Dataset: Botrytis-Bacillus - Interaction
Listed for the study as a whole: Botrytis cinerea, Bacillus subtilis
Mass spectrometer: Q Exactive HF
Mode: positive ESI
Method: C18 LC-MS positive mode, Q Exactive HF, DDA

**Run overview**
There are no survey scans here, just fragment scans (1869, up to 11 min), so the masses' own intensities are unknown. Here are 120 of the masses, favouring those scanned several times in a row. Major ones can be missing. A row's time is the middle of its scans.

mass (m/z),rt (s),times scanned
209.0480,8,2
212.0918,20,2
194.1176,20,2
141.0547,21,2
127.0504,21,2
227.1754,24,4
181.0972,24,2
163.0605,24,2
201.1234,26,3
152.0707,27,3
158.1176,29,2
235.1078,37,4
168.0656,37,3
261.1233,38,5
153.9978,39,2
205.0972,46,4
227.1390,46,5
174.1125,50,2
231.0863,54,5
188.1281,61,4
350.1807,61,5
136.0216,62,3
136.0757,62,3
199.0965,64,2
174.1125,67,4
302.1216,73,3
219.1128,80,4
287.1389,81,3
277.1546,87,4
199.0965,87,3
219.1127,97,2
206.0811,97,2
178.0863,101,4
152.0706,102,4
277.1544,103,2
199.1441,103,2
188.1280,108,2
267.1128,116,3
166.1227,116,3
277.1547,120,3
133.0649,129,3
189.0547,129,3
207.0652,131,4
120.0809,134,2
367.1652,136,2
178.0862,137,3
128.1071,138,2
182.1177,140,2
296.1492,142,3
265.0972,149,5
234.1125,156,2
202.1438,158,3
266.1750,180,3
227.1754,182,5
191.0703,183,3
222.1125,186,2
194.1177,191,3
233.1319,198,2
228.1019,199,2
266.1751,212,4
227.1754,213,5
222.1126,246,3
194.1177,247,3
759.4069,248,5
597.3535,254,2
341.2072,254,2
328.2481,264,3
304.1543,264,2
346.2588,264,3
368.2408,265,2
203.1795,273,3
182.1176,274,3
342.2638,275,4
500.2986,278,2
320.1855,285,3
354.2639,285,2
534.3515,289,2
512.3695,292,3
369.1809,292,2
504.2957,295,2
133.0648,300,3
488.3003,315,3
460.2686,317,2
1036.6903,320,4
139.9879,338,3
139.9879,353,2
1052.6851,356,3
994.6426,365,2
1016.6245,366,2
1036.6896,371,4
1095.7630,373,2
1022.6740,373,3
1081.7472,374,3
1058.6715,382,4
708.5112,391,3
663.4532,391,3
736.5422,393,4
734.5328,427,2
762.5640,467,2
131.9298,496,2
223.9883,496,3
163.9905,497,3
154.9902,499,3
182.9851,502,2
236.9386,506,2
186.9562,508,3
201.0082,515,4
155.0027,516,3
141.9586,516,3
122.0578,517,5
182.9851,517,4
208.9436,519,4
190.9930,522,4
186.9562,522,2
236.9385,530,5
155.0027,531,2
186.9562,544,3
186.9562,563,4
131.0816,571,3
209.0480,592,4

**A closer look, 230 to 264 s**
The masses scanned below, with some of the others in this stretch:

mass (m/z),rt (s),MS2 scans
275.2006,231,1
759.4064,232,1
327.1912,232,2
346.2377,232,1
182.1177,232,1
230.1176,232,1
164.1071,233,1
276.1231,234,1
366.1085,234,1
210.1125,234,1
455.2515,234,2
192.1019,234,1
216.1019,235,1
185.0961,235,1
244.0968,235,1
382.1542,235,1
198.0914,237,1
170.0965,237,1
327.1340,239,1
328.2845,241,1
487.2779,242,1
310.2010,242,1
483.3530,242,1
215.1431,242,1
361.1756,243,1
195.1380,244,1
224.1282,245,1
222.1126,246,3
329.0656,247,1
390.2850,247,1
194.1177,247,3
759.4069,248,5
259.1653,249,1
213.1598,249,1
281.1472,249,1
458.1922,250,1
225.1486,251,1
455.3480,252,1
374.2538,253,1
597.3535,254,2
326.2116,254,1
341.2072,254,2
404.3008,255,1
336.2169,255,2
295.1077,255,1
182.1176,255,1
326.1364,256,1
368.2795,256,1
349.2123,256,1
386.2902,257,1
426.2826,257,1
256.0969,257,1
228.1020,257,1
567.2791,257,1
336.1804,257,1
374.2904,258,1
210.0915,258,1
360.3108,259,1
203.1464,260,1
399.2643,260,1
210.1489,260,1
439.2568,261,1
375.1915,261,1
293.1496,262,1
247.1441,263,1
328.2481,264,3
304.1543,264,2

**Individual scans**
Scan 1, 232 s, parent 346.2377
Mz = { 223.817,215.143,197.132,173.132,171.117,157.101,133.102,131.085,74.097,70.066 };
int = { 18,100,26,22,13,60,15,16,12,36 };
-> Composition C21H32NO3+; not identified further. Estimated probability 1.00.
Fragment ions: 70.066 C4H8N+ | 74.097 C4H12N+ | 131.085 C10H11+ | 133.102 C10H13+ | 157.101 C12H13+ | 171.117 C13H15+ | 173.132 C13H17+ | 197.132 C15H17+ | 215.143 C15H19O+

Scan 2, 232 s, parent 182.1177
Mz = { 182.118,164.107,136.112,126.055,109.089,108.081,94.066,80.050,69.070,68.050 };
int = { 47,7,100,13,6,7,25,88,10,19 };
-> Composition C10H16NO2+; not identified further. Estimated probability 1.00. Class: Carboxylic acids and derivatives. Possibly formed in the source.
Fragment ions: 68.050 C4H6N+ | 69.070 C5H9+ | 80.050 C5H6N+ | 94.066 C6H8N+ (C4H8O2 lost) | 108.081 C7H10N+ (C3H6O2 lost) | 126.055 C6H8NO2+ (C4H8 lost) | 136.112 C9H14N+ (CH2O2 lost) | 164.107 C10H14NO+ (H2O lost) | 182.118 C10H16NO2+ (precursor)

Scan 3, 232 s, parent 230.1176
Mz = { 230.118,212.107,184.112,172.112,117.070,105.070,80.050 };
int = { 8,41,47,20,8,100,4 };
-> C14H16NO2+; most likely C14H15NO2 as [M+H]+. No structure assigned. Estimated probability 0.99.
Fragment ions: 80.050 C5H6N+ | 105.070 C8H9+ | 117.070 C9H9+ | 172.112 C12H14N+ (C2H2O2 lost) | 184.112 C13H14N+ (CH2O2 lost) | 212.107 C14H14NO+ (H2O lost) | 230.118 C14H16NO2+ (precursor)

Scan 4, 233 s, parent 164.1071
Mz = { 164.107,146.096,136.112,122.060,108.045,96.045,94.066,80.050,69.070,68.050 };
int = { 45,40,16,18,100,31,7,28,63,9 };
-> Composition C10H14NO+; not identified further. Estimated probability 1.00.
Fragment ions: 68.050 C4H6N+ (C6H8O lost) | 69.070 C5H9+ (C5H5NO lost) | 80.050 C5H6N+ (C5H8O lost) | 94.066 C6H8N+ (C4H6O lost) | 96.045 C5H6NO+ (C5H8 lost) | 108.045 C6H6NO+ (C4H8 lost) | 122.060 C7H8NO+ (C3H6 lost) | 136.112 C9H14N+ (CO lost) | 146.096 C10H12N+ (H2O lost) | 164.107 C10H14NO+ (precursor)

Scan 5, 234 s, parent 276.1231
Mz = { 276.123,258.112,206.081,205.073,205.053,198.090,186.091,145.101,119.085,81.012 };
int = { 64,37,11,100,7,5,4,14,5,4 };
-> C15H18NO4+; most likely C15H17NO4 as [M+H]+. No structure assigned. Estimated probability 0.87. Class: Quinolines and derivatives.
Fragment ions: 119.085 C9H11+ | 145.101 C11H13+ | 205.073 C11H11NO3+• | 206.081 C11H12NO3+ (C4H6O lost) | 258.112 C15H16NO3+ (H2O lost) | 276.123 C15H18NO4+ (precursor)

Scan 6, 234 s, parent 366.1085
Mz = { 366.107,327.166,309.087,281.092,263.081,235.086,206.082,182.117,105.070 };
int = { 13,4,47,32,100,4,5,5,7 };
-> C19H16N3O5+; most likely C19H15N3O5 as [M+H]+. No structure assigned. Estimated probability 0.98.
Ranked candidates for C19H15N3O5 [M+H]+: O=C(O)CNC(=O)c1cc2c([nH]c3ccccc32)c(-c2ccc(CO)o2)n1 (in silico) 0.18 | something else 0.82
Fragment ions: 105.070 C8H9+ | 206.082 C11H12NO3+ | 235.086 C15H11N2O+ | 263.081 C16H11N2O2+ | 281.092 C16H13N2O3+ (C3H3NO2 lost) | 309.087 C17H13N2O4+ (C2H3NO lost) | 366.107 C19H16N3O5+ (precursor)

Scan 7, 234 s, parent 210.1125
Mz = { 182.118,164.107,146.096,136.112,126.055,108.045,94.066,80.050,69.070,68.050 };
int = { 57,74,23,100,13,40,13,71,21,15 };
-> C11H16NO3+; most likely C11H15NO3 as [M+H]+. No structure assigned. Estimated probability 1.00. Class: Carboxylic acids and derivatives.
Ranked candidates for C11H15NO3 [M+H]+: 2-(2-formylpyrrol-1-yl)-4-methylpentanoic acid, CC(C)CC(C(=O)O)n1cccc1C=O 0.24 | 2-(2-formylpyrrol-1-yl)-3-methylpentanoic acid, CCC(C)C(C(=O)O)n1cccc1C=O 0.15 | 6-(5-formyl-1H-pyrrol-2-yl)hexanoic acid, O=Cc1ccc(CCCCCC(=O)O)[nH]1 0.05 | something else 0.56
Fragment ions: 68.050 C4H6N+ | 69.070 C5H9+ | 80.050 C5H6N+ | 94.066 C6H8N+ | 108.045 C6H6NO+ | 126.055 C6H8NO2+ (C5H8O lost) | 136.112 C9H14N+ (C2H2O3 lost) | 146.096 C10H12N+ (CH2O2 + H2O lost) | 164.107 C10H14NO+ (CH2O2 lost) | 182.118 C10H16NO2+ (CO lost)

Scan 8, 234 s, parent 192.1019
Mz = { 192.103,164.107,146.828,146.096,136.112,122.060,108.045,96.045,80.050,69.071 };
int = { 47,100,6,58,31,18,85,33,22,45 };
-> Comes out with scan 7, and the two masses fit one molecule, C11H15NO3, as [M+H]+ there and [M+H-H2O]+ here. So this ion is probably C11H14NO2+.
Fragment ions: 69.071 C5H9+ | 80.050 C5H6N+ | 96.045 C5H6NO+ (C6H8O lost) | 108.045 C6H6NO+ (C5H8O lost) | 122.060 C7H8NO+ (C4H6O lost) | 136.112 C9H14N+ (C2O2 lost) | 146.096 C10H12N+ (CH2O2 lost) | 164.107 C10H14NO+ (CO lost) | 192.103 C11H14NO2+ (precursor)

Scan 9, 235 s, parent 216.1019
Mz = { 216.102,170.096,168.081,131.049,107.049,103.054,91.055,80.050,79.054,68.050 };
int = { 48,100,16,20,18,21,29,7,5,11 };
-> Putatively 3-phenyl-2-pyrrolylpropanoic acid (C13H13NO2, [M+H]+): O=C(O)C(Cc1ccccc1)n1cccc1 Regioisomers cannot be ruled out by MS2. Belongs to Phenylpropanoids and polyketides / Phenylpropanoic acids.
Fragment ions: 68.050 C4H6N+ from *n1cccc1 | 79.054 C6H7+ from *c1ccccc1 | 80.050 C5H6N+ | 91.055 C7H7+ benzyl/tropylium | 103.054 C8H7+ | 107.049 C7H7O+ | 131.049 C9H7O+ (C4H7NO lost) | 168.081 C12H10N+ (CH4O2 lost) | 170.096 C12H12N+ (CH2O2 lost) | 216.102 C13H14NO2+ (precursor)

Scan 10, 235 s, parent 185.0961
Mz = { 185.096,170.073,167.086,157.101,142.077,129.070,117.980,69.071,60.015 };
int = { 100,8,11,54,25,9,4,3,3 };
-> Composition C13H13O+; not identified further. Estimated probability 1.00.
Fragment ions: 69.071 C5H9+ | 129.070 C10H9+ (C3H4O lost) | 142.077 C11H10+• | 157.101 C12H13+ (CO lost) | 167.086 C13H11+ (H2O lost) | 170.073 C12H10O+• | 185.096 C13H13O+ (precursor)

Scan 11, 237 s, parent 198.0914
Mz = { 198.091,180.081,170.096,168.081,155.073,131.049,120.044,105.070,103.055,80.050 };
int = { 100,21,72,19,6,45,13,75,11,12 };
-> Composition C13H12NO+; not identified further. Estimated probability 0.99.
Fragment ions: 80.050 C5H6N+ | 103.055 C8H7+ (C5H5NO lost) | 105.070 C8H9+ (C5H3NO lost) | 120.044 C7H6NO+ (C6H6 lost) | 131.049 C9H7O+ (C4H5N lost) | 168.081 C12H10N+ (CH2O lost) | 170.096 C12H12N+ (CO lost) | 180.081 C13H10N+ (H2O lost) | 198.091 C13H12NO+ (precursor)

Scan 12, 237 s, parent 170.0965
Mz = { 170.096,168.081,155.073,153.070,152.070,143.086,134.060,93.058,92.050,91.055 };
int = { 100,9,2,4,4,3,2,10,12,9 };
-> Composition C12H12N+; not identified further. Possibly formed in the source. Estimated probability 1.00.
Fragment ions: 91.055 C7H7+ (C5H5N lost) | 92.050 C6H6N+ (C6H6 lost) | 93.058 C6H7N+• | 143.086 C11H11+ (HCN lost) | 153.070 C12H9+ (NH3 lost) | 155.073 C11H9N+• | 170.096 C12H12N+ (precursor)

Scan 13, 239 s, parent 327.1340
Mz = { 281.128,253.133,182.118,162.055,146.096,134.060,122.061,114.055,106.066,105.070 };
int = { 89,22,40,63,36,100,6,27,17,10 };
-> C18H19N2O4+; most likely C18H18N2O4 as [M+H]+. No structure assigned. Estimated probability 0.87. Class: Carboxylic acids and derivatives.
Fragment ions: 105.070 C8H9+ | 106.066 C7H8N+ | 114.055 C5H8NO2+ | 122.061 C7H8NO+ | 134.060 C8H8NO+ | 146.096 C10H12N+ | 162.055 C9H8NO2+ | 253.133 C16H17N2O+ (C2H2O3 lost) | 281.128 C17H17N2O2+ (CH2O2 lost)

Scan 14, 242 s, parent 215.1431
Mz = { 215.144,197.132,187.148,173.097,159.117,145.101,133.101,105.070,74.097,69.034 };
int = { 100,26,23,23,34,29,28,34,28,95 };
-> Composition C15H19O+; not identified further. Estimated probability 1.00.
Fragment ions: 69.034 C4H5O+ | 105.070 C8H9+ | 133.101 C10H13+ (C5H6O lost) | 145.101 C11H13+ (C4H6O lost) | 159.117 C12H15+ (C3H4O lost) | 173.097 C12H13O+ (C3H6 lost) | 187.148 C14H19+ (CO lost) | 215.144 C15H19O+ (precursor)

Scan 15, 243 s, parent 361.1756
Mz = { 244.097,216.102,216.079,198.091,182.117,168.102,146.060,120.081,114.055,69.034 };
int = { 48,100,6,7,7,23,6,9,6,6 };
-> Ion C19H25N2O5+; neutral C19H24N2O5, RDBE 9; structure open.
Fragment ions: 69.034 C4H5O+ | 114.055 C5H8NO2+ | 120.081 C8H10N+ | 146.060 C9H8NO+ | 168.102 C9H14NO2+ | 182.117 C10H16NO2+ | 198.091 C13H12NO+ | 216.102 C13H14NO2+ | 244.097 C14H14NO3+

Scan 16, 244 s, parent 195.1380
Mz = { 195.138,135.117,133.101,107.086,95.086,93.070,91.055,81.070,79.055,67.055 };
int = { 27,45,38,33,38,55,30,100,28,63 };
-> Composition C12H19O2+; not identified further. Estimated probability 1.00.
Fragment ions: 67.055 C5H7+ | 79.055 C6H7+ | 81.070 C6H9+ | 91.055 C7H7+ | 93.070 C7H9+ | 95.086 C7H11+ | 107.086 C8H11+ (C4H8O2 lost) | 133.101 C10H13+ (C2H6O2 lost) | 135.117 C10H15+ (C2H4O2 lost) | 195.138 C12H19O2+ (precursor)

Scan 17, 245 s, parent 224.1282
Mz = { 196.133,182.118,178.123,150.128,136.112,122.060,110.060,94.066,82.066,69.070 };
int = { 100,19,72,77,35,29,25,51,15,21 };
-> Composition C12H18NO3+; not identified further. Estimated probability 1.00. Class: Carboxylic acids and derivatives.
Fragment ions: 69.070 C5H9+ | 82.066 C5H8N+ | 94.066 C6H8N+ | 110.060 C6H8NO+ | 122.060 C7H8NO+ | 136.112 C9H14N+ (C3H4O3 lost) | 150.128 C10H16N+ (C2H2O3 lost) | 178.123 C11H16NO+ (CH2O2 lost) | 182.118 C10H16NO2+ (C2H2O lost) | 196.133 C11H18NO2+ (CO lost)

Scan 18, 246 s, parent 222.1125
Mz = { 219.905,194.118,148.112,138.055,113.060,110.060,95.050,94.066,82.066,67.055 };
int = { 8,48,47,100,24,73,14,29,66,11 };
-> C12H16NO3+; most likely C12H15NO3 as [M+H]+. No structure assigned. Estimated probability 0.80.
Ranked candidates for C12H15NO3 [M+H]+: CCC(C)C1C(=O)OCc2ccc(C=O)n21 0.24 | Cc1ccc(C=O)n1C1C(=O)OC(C)C1C (in silico) 0.03 | something else 0.73
Fragment ions: 67.055 C5H7+ | 82.066 C5H8N+ | 94.066 C6H8N+ | 95.050 C6H7O+ | 110.060 C6H8NO+ | 113.060 C6H9O2+ | 138.055 C7H8NO2+ (C5H8O lost) | 148.112 C10H14N+ (C2H2O3 lost) | 194.118 C11H16NO2+ (CO lost)

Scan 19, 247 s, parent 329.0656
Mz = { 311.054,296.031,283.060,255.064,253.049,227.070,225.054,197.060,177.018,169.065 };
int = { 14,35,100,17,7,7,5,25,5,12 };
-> C17H13O7+; most likely C17H12O7 as [M+H]+. No structure assigned. Estimated probability 0.96.
Fragment ions: 169.065 C12H9O+ | 177.018 C9H5O4+ | 197.060 C13H9O2+ | 283.060 C16H11O5+ (CH2O2 lost)

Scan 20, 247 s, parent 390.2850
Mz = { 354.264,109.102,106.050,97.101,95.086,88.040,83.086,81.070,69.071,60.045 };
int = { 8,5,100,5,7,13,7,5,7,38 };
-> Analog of 3-hydroxyhexadecanoyl serine (CCCCCCCCCCCCCC(O)CC(=O)NC(CO)C(=O)O); mass difference +30.0106, +CH2O. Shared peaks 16, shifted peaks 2. So [M+H]+ of C20H39NO6. The link is tentative.
Fragment ions: 60.045 C2H6NO+ | 69.071 C5H9+ | 81.070 C6H9+ | 83.086 C6H11+ | 88.040 C3H6NO2+ | 95.086 C7H11+ | 97.101 C7H13+ | 106.050 C3H8NO3+ | 109.102 C8H13+ | 354.264 C20H36NO4+ (2 H2O lost)

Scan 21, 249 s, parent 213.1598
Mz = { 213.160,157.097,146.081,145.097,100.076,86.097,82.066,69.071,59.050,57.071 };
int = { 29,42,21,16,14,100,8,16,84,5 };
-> Composition C11H21N2O2+; not identified further. Estimated probability 0.97.
Fragment ions: 57.071 C4H9+ | 59.050 C3H7O+ | 69.071 C5H9+ | 82.066 C5H8N+ | 86.097 C5H12N+ | 100.076 C5H10NO+ | 145.097 C6H13N2O2+ (C5H8 lost) | 157.097 C7H13N2O2+ (C4H8 lost) | 213.160 C11H21N2O2+ (precursor)

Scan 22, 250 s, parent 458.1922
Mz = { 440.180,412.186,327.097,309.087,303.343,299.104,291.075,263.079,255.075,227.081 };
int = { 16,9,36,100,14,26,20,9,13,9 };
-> C23H28N3O7+; most likely C23H27N3O7 as [M+H]+. No structure assigned. Estimated probability 0.94.
Fragment ions: 227.081 C13H11N2O2+ | 255.075 C11H13NO6+• | 291.075 C14H13NO6+• | 299.104 C16H15N2O4+ | 309.087 C17H13N2O4+ | 412.186 C22H26N3O5+ (CH2O2 lost)

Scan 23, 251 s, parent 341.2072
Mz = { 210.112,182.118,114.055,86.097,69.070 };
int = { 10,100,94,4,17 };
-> C17H29N2O5+; most likely C17H28N2O5 as [M+H]+. No structure assigned. Estimated probability 0.90. Class: Carboxylic acids and derivatives.
Fragment ions: 69.070 C5H9+ | 86.097 C5H12N+ | 114.055 C5H8NO2+ | 182.118 C10H16NO2+ | 210.112 C11H16NO3+

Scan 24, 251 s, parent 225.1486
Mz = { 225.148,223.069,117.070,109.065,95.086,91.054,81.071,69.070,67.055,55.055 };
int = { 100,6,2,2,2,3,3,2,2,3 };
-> Composition C13H21O3+; not identified further. Estimated probability 0.99.
Ranked candidates for C13H20O3 [M+H]+: Methyl jasmonate, CCC=CCC1C(=O)CCC1CC(=O)OC 0.39 | CC(=O)OC1CCC2(C)CCCC3OC32C1 0.06 | something else 0.55
Fragment ions: 55.055 C4H7+ | 67.055 C5H7+ | 69.070 C5H9+ | 81.071 C6H9+ | 91.054 C7H7+ | 95.086 C7H11+ | 109.065 C7H9O+ | 117.070 C9H9+ | 225.148 C13H21O3+ (precursor)

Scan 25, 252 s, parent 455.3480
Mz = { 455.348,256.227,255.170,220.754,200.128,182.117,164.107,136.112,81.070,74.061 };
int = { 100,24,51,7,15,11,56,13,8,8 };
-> Composition C25H47N2O5+; not identified further. Estimated probability 0.98.
Fragment ions: 74.061 C3H8NO+ | 81.070 C6H9+ | 136.112 C9H14N+ | 164.107 C10H14NO+ | 182.117 C10H16NO2+ | 200.128 C10H18NO3+ | 255.170 C13H23N2O3+ | 256.227 C15H30NO2+ | 455.348 C25H47N2O5+ (precursor)

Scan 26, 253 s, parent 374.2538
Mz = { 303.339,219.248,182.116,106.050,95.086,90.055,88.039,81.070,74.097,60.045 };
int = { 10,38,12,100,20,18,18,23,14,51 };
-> C19H36NO6+; most likely C19H35NO6 as [M+H]+. No structure assigned. Estimated probability 0.77.
Ranked candidates for C19H35NO6 [M+H]+: O=C(O)CCCCCCCCCCCCCCC(=O)NC(CO)C(=O)O (in silico) 0.19 | something else 0.81
Fragment ions: 60.045 C2H6NO+ | 74.097 C4H12N+ | 81.070 C6H9+ | 88.039 C3H6NO2+ | 90.055 C3H8NO2+ | 95.086 C7H11+ | 106.050 C3H8NO3+

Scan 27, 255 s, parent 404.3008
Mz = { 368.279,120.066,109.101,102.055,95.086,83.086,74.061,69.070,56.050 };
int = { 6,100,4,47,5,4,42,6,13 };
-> C21H42NO6+; most likely C21H41NO6 as [M+H]+. No structure assigned. Estimated probability 0.98.
Fragment ions: 56.050 C3H6N+ | 69.070 C5H9+ | 74.061 C3H8NO+ | 83.086 C6H11+ | 95.086 C7H11+ | 102.055 C4H8NO2+ | 109.101 C8H13+ | 120.066 C4H10NO3+ | 368.279 C21H38NO4+ (2 H2O lost)

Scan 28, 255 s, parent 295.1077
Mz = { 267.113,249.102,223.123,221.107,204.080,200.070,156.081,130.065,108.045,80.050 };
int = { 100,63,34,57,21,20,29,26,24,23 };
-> C17H15N2O3+; most likely C17H14N2O3 as [M+H]+. No structure assigned. Estimated probability 0.97.
Ranked candidates for C17H14N2O3 [M+H]+: O=Cc1ccc2n1C(Cc1c[nH]c3ccccc13)C(=O)OC2 0.09 | O=Cc1ccc2n1C(C(=O)O)Cc1c([nH]c3ccccc13)C2 (in silico) 0.04 | something else 0.87
Fragment ions: 80.050 C5H6N+ | 108.045 C6H6NO+ | 130.065 C9H8N+ | 156.081 C11H10N+ | 200.070 C12H10NO2+ (C5H5NO lost) | 204.080 C15H10N+ (C2H5NO3 lost) | 221.107 C15H13N2+ (C2H2O3 lost) | 223.123 C15H15N2+ (C2O3 lost) | 249.102 C16H13N2O+ (CH2O2 lost) | 267.113 C16H15N2O2+ (CO lost)

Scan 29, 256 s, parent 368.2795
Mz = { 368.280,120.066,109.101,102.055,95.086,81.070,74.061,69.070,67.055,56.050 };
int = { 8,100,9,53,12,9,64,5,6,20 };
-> Elutes with scan 27, and the two masses fit one molecule, C21H41NO6, as [M+H]+ there and [M+H-2H2O]+ here. That would make the ion C21H38NO4+.
Fragment ions: 56.050 C3H6N+ | 67.055 C5H7+ | 69.070 C5H9+ | 74.061 C3H8NO+ | 81.070 C6H9+ | 95.086 C7H11+ | 102.055 C4H8NO2+ | 109.101 C8H13+ | 120.066 C4H10NO3+ | 368.280 C21H38NO4+ (precursor)

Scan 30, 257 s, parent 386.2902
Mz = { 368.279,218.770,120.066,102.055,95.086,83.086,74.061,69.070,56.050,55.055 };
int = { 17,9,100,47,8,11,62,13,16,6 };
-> Appears at about the same time as scan 27, and the two masses fit one molecule, C21H41NO6, as [M+H]+ there and [M+H-H2O]+ here. The ion is then C21H40NO5+.
Fragment ions: 55.055 C4H7+ | 56.050 C3H6N+ | 69.070 C5H9+ | 74.061 C3H8NO+ | 83.086 C6H11+ | 95.086 C7H11+ | 102.055 C4H8NO2+ | 120.066 C4H10NO3+ | 368.279 C21H38NO4+ (H2O lost)

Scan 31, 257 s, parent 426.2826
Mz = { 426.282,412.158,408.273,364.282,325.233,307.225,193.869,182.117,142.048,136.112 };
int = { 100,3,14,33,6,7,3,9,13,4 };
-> Comes out with scan 27, and the two masses fit one molecule, C21H41NO6, as [M+H]+ there and [M+Na]+ here. That would make the ion C21H41NNaO6+.
Fragment ions: 136.112 C9H14N+ | 142.048 C4H9NNaO3+ | 182.117 C10H16NO2+ | 307.225 C17H32NaO3+ | 408.273 C21H39NNaO5+ (H2O lost) | 426.282 C21H41NNaO6+ (precursor)

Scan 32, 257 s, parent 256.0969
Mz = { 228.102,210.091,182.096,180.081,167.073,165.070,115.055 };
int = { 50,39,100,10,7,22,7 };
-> C15H14NO3+; most likely C15H13NO3 as [M+H]+. No structure assigned. Estimated probability 0.80.
Ranked candidates for C15H13NO3 [M+H]+: O=Cc1ccc2n1C(Cc1ccccc1)C(=O)OC2 0.31 | something else 0.69
Fragment ions: 115.055 C9H7+ | 165.070 C13H9+ (C2H5NO3 lost) | 180.081 C13H10N+ (C2H4O3 lost) | 182.096 C13H12N+ (C2H2O3 lost) | 210.091 C14H12NO+ (CH2O2 lost) | 228.102 C14H14NO2+ (CO lost)

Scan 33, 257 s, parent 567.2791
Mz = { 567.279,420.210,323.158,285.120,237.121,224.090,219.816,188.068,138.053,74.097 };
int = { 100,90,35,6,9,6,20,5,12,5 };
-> C28H40N4NaO7+; most likely C28H40N4O7 as [M+Na]+. No structure assigned. Estimated probability 0.97. Class: Carboxylic acids and derivatives.
Fragment ions: 74.097 C4H12N+ | 138.053 C5H9NNaO2+ | 224.090 C9H15NNaO4+ | 237.121 C10H18N2NaO3+ | 285.120 C11H17N4O5+ | 420.210 C19H31N3NaO6+ | 567.279 C28H40N4NaO7+ (precursor)

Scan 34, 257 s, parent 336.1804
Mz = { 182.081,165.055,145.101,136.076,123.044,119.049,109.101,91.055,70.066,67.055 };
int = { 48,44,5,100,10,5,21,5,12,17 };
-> C18H26NO5+; most likely C18H25NO5 as [M+H]+. No structure assigned. Estimated probability 0.97. Class: Carboxylic acids and derivatives.
Ranked candidates for C18H25NO5 [M+H]+: 3-(4-hydroxyphenyl)-2-(3-oxononanoylamino)propanoic acid, CCCCCCC(=O)CC(=O)NC(Cc1ccc(O)cc1)C(=O)O 0.19 | CC(=O)CCCCCCC(=O)NC(Cc1ccc(O)cc1)C(=O)O (in silico) 0.09 | something else 0.72
Fragment ions: 67.055 C5H7+ | 70.066 C4H8N+ | 91.055 C7H7+ | 109.101 C8H13+ | 119.049 C8H7O+ | 123.044 C7H7O2+ | 136.076 C8H10NO+ | 145.101 C11H13+ | 165.055 C9H9O3+ | 182.081 C9H12NO3+

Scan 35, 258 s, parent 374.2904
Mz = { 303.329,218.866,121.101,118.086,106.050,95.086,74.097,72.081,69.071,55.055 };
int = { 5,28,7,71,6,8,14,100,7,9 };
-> Composition C20H40NO5+; not identified further. Estimated probability 0.94. Class: Carboxylic acids and derivatives.
Fragment ions: 55.055 C4H7+ | 69.071 C5H9+ | 72.081 C4H10N+ | 74.097 C4H12N+ | 95.086 C7H11+ | 106.050 C3H8NO3+ | 118.086 C5H12NO2+ | 121.101 C9H13+

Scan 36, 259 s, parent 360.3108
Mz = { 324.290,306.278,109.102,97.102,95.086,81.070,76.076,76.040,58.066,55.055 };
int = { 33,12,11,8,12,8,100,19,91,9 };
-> Best ion formula, uncertain: C20H42NO4+. Estimated probability 0.88.
Fragment ions: 55.055 C4H7+ | 58.066 C3H8N+ | 76.040 C2H6NO2+ | 76.076 C3H10NO+ | 81.070 C6H9+ | 95.086 C7H11+ | 97.102 C7H13+ | 109.102 C8H13+ | 324.290 C20H38NO2+ (2 H2O lost)

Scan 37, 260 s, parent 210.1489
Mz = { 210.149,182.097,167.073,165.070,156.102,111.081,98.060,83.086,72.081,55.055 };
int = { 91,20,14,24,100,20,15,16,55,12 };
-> Composition C12H20NO2+; not identified further. Estimated probability 0.99.
Fragment ions: 55.055 C4H7+ | 72.081 C4H10N+ | 83.086 C6H11+ | 98.060 C5H8NO+ | 111.081 C7H11O+ (C5H9NO lost) | 156.102 C8H14NO2+ (C4H6 lost) | 210.149 C12H20NO2+ (precursor)

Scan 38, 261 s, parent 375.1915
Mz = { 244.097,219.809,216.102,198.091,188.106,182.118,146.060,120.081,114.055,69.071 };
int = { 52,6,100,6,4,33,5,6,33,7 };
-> C20H27N2O5+; most likely C20H26N2O5 as [M+H]+. No structure assigned. Estimated probability 0.82. Class: Carboxylic acids and derivatives.
Fragment ions: 69.071 C5H9+ | 114.055 C5H8NO2+ | 120.081 C8H10N+ | 146.060 C9H8NO+ | 182.118 C10H16NO2+ | 198.091 C13H12NO+ | 216.102 C13H14NO2+ | 244.097 C14H14NO3+

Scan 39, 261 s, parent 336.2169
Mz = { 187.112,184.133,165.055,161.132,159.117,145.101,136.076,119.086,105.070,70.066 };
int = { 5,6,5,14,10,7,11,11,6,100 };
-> Composition C19H30NO4+; not identified further. Estimated probability 0.95.
Fragment ions: 70.066 C4H8N+ | 105.070 C8H9+ | 119.086 C9H11+ | 136.076 C8H10NO+ | 145.101 C11H13+ | 159.117 C12H15+ | 161.132 C12H17+ | 165.055 C9H9O3+ | 184.133 C10H18NO2+ | 187.112 C13H15O+

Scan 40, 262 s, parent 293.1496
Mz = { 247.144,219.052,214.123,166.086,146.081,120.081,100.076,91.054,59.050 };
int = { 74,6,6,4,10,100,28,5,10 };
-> C15H21N2O4+; most likely C15H20N2O4 as [M+H]+. No structure assigned. Estimated probability 0.98. Class: Carboxylic acids and derivatives.
Ranked candidates for C15H20N2O4 [M+H]+: CC(C)CC(=NO)C(=O)NC(Cc1ccccc1)C(=O)O 0.21 | something else 0.79
Fragment ions: 59.050 C3H7O+ | 91.054 C7H7+ | 100.076 C5H10NO+ | 120.081 C8H10N+ | 146.081 C6H12NO3+ | 166.086 C9H12NO2+ | 214.123 C14H16NO+ (CH5NO3 lost) | 247.144 C14H19N2O2+ (CH2O2 lost)

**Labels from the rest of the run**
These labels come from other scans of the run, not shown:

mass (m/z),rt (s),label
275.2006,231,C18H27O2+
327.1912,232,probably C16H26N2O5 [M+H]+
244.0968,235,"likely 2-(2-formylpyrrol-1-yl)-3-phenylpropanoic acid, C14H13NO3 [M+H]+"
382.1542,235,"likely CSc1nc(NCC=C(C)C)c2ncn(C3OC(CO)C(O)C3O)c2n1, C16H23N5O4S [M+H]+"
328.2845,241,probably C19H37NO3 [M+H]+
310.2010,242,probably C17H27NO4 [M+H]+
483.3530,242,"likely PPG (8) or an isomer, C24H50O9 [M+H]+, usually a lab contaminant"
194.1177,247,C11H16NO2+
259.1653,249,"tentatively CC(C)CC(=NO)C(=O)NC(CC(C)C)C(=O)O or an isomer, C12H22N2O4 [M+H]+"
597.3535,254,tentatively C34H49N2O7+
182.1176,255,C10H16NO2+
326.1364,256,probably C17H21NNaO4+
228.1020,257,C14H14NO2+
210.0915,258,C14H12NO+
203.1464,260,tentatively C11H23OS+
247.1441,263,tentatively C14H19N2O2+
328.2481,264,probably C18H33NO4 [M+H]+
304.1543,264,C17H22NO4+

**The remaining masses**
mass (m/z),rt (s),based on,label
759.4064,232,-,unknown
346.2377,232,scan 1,C21H32NO3+
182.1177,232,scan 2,C10H16NO2+
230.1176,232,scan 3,probably C14H15NO2 [M+H]+
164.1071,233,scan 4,C10H14NO+
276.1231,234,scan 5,probably C15H17NO4 [M+H]+
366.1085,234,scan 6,probably C19H15N3O5 [M+H]+
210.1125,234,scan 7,probably C11H15NO3 [M+H]+
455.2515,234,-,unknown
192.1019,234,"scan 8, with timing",probably [M+H-H2O]+ of the molecule that gives 210.1125 (C11H15NO3)
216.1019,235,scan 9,"putatively 3-phenyl-2-pyrrolylpropanoic acid, C13H13NO2 [M+H]+"
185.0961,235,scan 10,C13H13O+
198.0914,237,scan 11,C13H12NO+
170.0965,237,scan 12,C12H12N+
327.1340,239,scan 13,probably C18H18N2O4 [M+H]+
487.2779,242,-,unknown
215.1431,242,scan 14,C15H19O+
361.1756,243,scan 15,C19H25N2O5+
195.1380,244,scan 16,C12H19O2+
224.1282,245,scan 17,C12H18NO3+
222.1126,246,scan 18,probably C12H15NO3 [M+H]+
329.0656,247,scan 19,probably C17H12O7 [M+H]+
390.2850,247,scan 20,probably C20H39NO6 [M+H]+
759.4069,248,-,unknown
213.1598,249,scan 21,C11H21N2O2+
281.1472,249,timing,probably [M+Na]+ of the molecule that gives 259.1653 (tentatively CC(C)CC(=NO)C(=O)NC(CC(C)C)C(=O)O or an isomer)
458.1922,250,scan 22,probably C23H27N3O7 [M+H]+
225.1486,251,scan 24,C13H21O3+
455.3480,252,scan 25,C25H47N2O5+
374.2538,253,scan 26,probably C19H35NO6 [M+H]+
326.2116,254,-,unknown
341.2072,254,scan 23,probably C17H28N2O5 [M+H]+
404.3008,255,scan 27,probably C21H41NO6 [M+H]+
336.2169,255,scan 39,C19H30NO4+
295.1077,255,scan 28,probably C17H14N2O3 [M+H]+
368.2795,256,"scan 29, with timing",probably [M+H-2H2O]+ of the molecule that gives 404.3008 (C21H41NO6)
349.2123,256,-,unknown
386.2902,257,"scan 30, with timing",probably [M+H-H2O]+ of the molecule that gives 404.3008 (C21H41NO6)
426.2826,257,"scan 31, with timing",probably [M+Na]+ of the molecule that gives 404.3008 (C21H41NO6)
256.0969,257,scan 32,probably C15H13NO3 [M+H]+
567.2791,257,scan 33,probably C28H40N4O7 [M+Na]+
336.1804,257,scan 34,probably C18H25NO5 [M+H]+
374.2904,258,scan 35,C20H40NO5+
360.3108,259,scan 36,tentatively C20H42NO4+
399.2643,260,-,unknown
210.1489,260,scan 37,C12H20NO2+
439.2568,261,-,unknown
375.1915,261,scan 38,probably C20H26N2O5 [M+H]+
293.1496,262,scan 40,probably C15H20N2O4 [M+H]+

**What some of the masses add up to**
- At 234 s, 2 masses probably come from one molecule, C11H15NO3: 210.1125 [M+H]+ and 192.1019 [M+H-H2O]+.
- At 249 s, 2 masses probably come from one molecule, tentatively CC(C)CC(=NO)C(=O)NC(CC(C)C)C(=O)O or an isomer (C12H22N2O4): 259.1653 [M+H]+ and 281.1472 [M+Na]+.
- At 255 s, 4 masses probably come from one molecule, C21H41NO6: 404.3008 [M+H]+, 426.2826 [M+Na]+, 386.2902 [M+H-H2O]+ and 368.2795 [M+H-2H2O]+.